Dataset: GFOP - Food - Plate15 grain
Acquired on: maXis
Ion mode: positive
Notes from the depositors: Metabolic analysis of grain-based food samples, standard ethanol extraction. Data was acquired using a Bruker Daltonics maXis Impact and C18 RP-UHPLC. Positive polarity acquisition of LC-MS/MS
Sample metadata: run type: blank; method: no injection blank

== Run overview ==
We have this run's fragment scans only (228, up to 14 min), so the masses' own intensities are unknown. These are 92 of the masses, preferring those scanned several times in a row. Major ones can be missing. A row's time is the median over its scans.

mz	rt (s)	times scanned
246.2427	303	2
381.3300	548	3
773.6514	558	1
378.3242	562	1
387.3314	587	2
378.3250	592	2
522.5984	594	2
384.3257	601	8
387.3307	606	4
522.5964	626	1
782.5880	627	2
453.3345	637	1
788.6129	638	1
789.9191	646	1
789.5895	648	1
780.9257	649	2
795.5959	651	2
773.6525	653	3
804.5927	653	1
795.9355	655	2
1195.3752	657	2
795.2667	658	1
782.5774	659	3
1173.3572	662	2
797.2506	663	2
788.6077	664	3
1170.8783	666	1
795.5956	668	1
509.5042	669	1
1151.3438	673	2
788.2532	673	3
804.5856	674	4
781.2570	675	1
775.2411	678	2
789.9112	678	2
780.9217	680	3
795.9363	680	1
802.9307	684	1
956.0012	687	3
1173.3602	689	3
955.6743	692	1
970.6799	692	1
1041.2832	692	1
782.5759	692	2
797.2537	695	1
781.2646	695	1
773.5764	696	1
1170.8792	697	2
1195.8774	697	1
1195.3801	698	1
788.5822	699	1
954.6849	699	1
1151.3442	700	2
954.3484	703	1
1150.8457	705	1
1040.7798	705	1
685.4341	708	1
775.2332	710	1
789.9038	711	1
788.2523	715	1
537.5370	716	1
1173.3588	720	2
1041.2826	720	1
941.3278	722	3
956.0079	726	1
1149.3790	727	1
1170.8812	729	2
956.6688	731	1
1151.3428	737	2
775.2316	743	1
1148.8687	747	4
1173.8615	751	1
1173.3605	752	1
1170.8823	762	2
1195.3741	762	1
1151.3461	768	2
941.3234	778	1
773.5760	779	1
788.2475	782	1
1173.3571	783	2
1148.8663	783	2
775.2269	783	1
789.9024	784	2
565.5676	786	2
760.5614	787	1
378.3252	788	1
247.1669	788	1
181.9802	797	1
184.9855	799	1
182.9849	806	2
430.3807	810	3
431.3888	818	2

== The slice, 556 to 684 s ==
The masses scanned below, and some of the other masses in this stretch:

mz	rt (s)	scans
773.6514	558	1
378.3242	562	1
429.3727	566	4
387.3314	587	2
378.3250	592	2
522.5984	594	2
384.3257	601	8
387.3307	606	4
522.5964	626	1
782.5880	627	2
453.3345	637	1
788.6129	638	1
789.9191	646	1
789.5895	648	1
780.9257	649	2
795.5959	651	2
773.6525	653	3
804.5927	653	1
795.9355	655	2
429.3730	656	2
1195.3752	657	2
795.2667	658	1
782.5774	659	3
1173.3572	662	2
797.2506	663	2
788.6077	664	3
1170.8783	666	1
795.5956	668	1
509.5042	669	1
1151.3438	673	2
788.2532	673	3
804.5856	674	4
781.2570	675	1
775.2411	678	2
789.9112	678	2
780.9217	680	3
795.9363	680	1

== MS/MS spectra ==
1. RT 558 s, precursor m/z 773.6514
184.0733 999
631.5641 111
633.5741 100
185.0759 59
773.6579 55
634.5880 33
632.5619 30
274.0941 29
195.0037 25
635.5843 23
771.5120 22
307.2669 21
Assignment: Level 3: SM 39:1;O2 | C44H89N2O6P | [M+H]+.
Peak assignments:
  773.6579 C44H90N2O6P+ precursor
  184.0733 C5H15NO4P+

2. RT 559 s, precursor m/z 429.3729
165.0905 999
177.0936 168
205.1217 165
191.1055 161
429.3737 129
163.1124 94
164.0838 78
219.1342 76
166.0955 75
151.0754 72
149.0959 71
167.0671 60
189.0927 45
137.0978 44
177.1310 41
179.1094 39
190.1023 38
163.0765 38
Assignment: The ion is C29H49O2+. Class: Prenol lipids. A better scan would help confirm this.
Peak assignments:
  429.3737 C29H49O2+ precursor
  205.1217 C13H17O2+
  165.0905 C10H13O2+
  163.1124 C11H15O+
  151.0754 C9H11O2+
  149.0959 C10H13O+

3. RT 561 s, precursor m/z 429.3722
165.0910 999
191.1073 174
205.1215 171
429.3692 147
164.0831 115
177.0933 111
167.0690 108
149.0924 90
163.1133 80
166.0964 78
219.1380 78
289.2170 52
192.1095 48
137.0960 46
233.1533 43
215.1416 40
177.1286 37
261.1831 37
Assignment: Ion C29H49O2+, likely [M+H]+ of C29H48O2; structure open. Class: Prenol lipids.
Peak assignments:
  429.3692 C29H49O2+ precursor
  289.2170 C19H29O2+
  233.1533 C15H21O2+
  219.1380 C14H19O2+
  205.1215 C13H17O2+
  191.1073 C12H15O2+
  165.0910 C10H13O2+
  164.0831 C10H12O2+•
  137.0960 C9H13O+

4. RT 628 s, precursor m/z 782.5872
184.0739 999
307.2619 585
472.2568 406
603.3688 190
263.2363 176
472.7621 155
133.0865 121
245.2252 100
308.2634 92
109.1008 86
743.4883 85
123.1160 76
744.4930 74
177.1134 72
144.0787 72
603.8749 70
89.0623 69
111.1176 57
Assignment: Fragments with one fitting formula: 123.1160 C9H15+, 111.1176 C8H15+, 109.1008 C8H13+.

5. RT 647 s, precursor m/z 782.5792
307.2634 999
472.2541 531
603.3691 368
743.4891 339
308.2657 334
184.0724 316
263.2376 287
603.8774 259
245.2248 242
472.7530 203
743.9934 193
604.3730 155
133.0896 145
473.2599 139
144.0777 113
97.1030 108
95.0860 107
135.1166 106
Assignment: Fragments with one fitting formula: 135.1166 C10H15+, 95.0860 C7H11+.

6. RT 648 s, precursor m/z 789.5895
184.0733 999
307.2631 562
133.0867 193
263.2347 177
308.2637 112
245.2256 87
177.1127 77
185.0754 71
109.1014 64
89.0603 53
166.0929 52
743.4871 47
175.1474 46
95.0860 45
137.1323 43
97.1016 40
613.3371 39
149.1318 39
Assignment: Fragments with one fitting formula: 109.1014 C8H13+, 89.0603 C4H9O2+.

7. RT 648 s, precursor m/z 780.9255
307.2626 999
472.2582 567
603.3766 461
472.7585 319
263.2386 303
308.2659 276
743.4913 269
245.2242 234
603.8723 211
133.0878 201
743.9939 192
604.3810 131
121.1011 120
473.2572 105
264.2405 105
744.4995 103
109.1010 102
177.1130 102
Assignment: Fragments with one fitting formula: 121.1011 C9H13+, 109.1010 C8H13+.

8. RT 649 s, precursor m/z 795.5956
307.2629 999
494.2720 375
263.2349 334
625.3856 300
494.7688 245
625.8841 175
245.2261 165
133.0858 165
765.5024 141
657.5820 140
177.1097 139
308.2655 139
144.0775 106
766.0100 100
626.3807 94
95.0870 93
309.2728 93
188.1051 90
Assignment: No annotation.

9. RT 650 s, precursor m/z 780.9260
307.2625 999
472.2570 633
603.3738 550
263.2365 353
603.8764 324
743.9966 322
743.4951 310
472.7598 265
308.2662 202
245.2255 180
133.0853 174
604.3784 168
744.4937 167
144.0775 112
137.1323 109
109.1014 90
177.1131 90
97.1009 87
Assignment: Fragments with one fitting formula: 137.1323 C10H17+, 109.1014 C8H13+, 97.1009 C7H13+.

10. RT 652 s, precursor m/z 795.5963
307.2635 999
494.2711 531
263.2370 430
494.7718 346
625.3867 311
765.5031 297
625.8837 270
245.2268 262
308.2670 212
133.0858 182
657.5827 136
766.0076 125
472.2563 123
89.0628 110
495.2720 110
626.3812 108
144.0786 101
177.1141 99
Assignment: No annotation.

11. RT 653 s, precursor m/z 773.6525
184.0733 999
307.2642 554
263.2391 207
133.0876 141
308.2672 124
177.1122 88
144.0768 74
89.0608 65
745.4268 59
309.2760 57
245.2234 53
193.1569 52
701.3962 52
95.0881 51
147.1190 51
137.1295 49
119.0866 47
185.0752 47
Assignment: [M+H]+ of SM 39:1;O2, C44H89N2O6P (rule-based lipid annotation).
Peak assignments:
  184.0733 C5H15NO4P+

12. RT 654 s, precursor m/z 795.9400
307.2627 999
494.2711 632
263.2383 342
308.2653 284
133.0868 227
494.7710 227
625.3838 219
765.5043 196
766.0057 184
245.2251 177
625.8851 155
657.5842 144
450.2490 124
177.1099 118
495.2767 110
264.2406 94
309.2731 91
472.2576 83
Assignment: No annotation.

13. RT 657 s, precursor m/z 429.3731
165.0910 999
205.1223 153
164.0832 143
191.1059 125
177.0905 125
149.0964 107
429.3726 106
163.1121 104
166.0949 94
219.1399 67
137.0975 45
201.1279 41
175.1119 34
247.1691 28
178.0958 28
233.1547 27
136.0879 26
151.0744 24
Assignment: Ion C29H49O2+, likely [M+H]+ of C29H48O2; structure open. Class: Prenol lipids.
Peak assignments:
  429.3726 C29H49O2+ precursor
  205.1223 C13H17O2+
  201.1279 C14H17O+
  191.1059 C12H15O2+
  177.0905 C11H13O2+
  165.0910 C10H13O2+
  164.0832 C10H12O2+•
  163.1121 C11H15O+
  149.0964 C10H13O+

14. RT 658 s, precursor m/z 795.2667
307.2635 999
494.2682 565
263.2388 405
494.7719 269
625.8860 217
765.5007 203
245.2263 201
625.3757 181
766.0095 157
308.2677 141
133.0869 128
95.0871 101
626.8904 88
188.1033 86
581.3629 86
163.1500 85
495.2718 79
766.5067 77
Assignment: Unassigned.

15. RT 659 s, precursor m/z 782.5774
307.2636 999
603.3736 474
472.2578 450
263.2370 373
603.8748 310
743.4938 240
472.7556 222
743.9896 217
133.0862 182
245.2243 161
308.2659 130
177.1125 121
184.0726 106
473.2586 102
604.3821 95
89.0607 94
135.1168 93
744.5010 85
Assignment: Fragments with one fitting formula: 135.1168 C10H15+.

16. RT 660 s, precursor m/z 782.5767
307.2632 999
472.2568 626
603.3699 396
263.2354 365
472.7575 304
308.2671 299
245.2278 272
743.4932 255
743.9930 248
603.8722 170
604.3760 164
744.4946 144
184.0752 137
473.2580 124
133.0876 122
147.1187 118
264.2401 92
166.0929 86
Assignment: Unassigned.

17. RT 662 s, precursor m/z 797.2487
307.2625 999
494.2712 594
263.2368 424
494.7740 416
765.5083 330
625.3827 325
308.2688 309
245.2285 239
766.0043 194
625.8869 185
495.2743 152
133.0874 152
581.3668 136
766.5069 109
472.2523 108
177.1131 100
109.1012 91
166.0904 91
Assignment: Fragments with one fitting formula: 109.1012 C8H13+.

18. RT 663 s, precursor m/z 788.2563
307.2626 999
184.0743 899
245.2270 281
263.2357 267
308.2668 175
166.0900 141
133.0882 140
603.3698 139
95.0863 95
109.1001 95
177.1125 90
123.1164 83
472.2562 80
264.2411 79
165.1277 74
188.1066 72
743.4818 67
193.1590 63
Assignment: Fragments with one fitting formula: 165.1277 C11H17O+, 123.1164 C9H15+, 95.0863 C7H11+.

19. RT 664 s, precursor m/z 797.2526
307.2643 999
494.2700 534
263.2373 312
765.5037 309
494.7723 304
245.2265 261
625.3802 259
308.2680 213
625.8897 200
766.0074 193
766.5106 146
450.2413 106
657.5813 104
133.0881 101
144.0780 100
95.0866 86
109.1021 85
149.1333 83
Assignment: Fragments with one fitting formula: 149.1333 C11H17+.

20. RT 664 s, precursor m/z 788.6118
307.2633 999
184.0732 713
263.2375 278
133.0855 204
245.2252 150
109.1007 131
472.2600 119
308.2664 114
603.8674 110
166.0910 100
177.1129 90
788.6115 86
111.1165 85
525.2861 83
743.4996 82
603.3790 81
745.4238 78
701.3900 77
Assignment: Tentatively the lipid PC 36:1 (C44H86NO8P, [M+H]+). A better scan would help confirm this.
Peak assignments:
  788.6115 C44H87NO8P+ precursor
  184.0732 C5H15NO4P+
  111.1165 C8H15+
  109.1007 C8H13+

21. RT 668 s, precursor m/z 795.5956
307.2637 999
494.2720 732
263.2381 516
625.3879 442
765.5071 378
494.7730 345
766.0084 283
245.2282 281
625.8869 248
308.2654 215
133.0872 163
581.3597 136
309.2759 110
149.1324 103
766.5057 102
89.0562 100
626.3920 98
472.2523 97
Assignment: Fragments with one fitting formula: 149.1324 C11H17+.

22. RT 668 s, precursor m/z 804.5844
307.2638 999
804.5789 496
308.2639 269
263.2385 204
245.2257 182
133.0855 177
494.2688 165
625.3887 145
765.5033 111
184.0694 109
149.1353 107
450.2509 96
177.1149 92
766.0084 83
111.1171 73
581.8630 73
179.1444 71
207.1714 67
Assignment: Fragments with one fitting formula: 111.1171 C8H15+.

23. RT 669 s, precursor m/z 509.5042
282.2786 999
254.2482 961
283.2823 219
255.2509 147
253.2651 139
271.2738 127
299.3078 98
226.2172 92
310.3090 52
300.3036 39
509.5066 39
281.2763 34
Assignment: Ion C32H65N2O2+, likely [M+H]+ of C32H64N2O2; structure open. Class: Fatty Acyls.
Peak assignments:
  509.5066 C32H65N2O2+ precursor
  310.3090 C20H40NO+
  282.2786 C18H36NO+
  271.2738 C16H35N2O+
  254.2482 C16H32NO+
  253.2651 C16H33N2+
  226.2172 C14H28NO+
Candidates for C32H64N2O2 [M+H]+, with the chance of each:
  0.50 N-[2-(tetradecanoylamino)ethyl]hexadecanamide, CCCCCCCCCCCCCCCC(=O)NCCNC(=O)CCCCCCCCCCCCC
  0.50 none of these

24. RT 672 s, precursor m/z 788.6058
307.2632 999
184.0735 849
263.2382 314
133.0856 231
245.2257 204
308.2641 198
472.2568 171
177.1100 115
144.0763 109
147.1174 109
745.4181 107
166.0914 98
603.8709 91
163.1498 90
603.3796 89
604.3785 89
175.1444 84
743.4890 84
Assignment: Tentative composition C44H85NO8P+. What was isolated is the M+2 isotope of that ion.

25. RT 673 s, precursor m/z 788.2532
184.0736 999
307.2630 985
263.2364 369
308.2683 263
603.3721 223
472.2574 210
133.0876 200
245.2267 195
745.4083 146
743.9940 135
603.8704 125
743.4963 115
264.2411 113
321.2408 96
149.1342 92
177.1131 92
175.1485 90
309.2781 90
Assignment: Unknown.

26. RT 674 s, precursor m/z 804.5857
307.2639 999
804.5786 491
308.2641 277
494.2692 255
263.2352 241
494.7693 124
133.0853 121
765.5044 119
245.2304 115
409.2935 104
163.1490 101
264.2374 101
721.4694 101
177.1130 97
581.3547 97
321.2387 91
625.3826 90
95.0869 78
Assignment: Not annotated.

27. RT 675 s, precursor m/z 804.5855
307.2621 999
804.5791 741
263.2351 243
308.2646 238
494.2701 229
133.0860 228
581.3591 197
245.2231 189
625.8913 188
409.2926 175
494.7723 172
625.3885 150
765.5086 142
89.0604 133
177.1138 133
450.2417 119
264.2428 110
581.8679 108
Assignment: Fragments with one fitting formula: 89.0604 C4H9O2+.

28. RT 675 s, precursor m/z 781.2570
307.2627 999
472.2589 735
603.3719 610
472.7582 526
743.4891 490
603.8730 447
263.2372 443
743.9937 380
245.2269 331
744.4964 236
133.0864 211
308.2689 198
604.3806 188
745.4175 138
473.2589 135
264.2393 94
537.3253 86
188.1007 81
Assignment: Unknown.

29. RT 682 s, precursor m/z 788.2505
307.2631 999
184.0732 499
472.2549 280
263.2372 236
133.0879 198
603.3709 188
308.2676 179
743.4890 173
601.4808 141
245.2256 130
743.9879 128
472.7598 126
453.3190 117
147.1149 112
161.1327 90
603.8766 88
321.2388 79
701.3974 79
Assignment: Fragments with one fitting formula: 161.1327 C12H17+.

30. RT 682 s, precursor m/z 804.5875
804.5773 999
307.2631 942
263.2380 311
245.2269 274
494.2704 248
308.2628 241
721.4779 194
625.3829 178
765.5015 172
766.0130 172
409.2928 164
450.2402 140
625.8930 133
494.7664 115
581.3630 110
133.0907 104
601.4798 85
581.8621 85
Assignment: No annotation.

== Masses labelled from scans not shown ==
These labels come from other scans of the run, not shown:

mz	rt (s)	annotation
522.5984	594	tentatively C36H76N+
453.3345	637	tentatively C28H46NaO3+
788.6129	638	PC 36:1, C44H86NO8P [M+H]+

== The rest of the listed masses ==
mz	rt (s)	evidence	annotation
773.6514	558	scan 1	SM 39:1;O2, C44H89N2O6P [M+H]+
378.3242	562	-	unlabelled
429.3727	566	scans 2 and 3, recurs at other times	probably C29H48O2 [M+H]+ (perhaps background, or a peak's tail)
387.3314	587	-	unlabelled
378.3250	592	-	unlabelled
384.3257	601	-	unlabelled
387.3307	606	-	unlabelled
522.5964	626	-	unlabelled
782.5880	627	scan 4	unlabelled
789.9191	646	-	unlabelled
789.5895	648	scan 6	unlabelled
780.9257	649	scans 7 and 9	unlabelled
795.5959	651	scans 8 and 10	unlabelled
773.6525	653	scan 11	SM 39:1;O2, C44H89N2O6P [M+H]+
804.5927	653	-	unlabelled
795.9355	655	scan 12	unlabelled
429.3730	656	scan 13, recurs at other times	probably C29H48O2 [M+H]+ (perhaps background, or a peak's tail)
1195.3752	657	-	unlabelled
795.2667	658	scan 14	unlabelled
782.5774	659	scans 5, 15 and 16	unlabelled
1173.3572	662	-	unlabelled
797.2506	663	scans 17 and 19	unlabelled
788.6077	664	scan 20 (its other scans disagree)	tentatively PC 36:1, C44H86NO8P [M+H]+
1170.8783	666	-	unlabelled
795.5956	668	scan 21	unlabelled
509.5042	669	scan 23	probably C32H64N2O2 [M+H]+
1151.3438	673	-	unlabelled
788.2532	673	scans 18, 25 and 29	unlabelled
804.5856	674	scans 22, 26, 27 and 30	unlabelled
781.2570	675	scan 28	unlabelled
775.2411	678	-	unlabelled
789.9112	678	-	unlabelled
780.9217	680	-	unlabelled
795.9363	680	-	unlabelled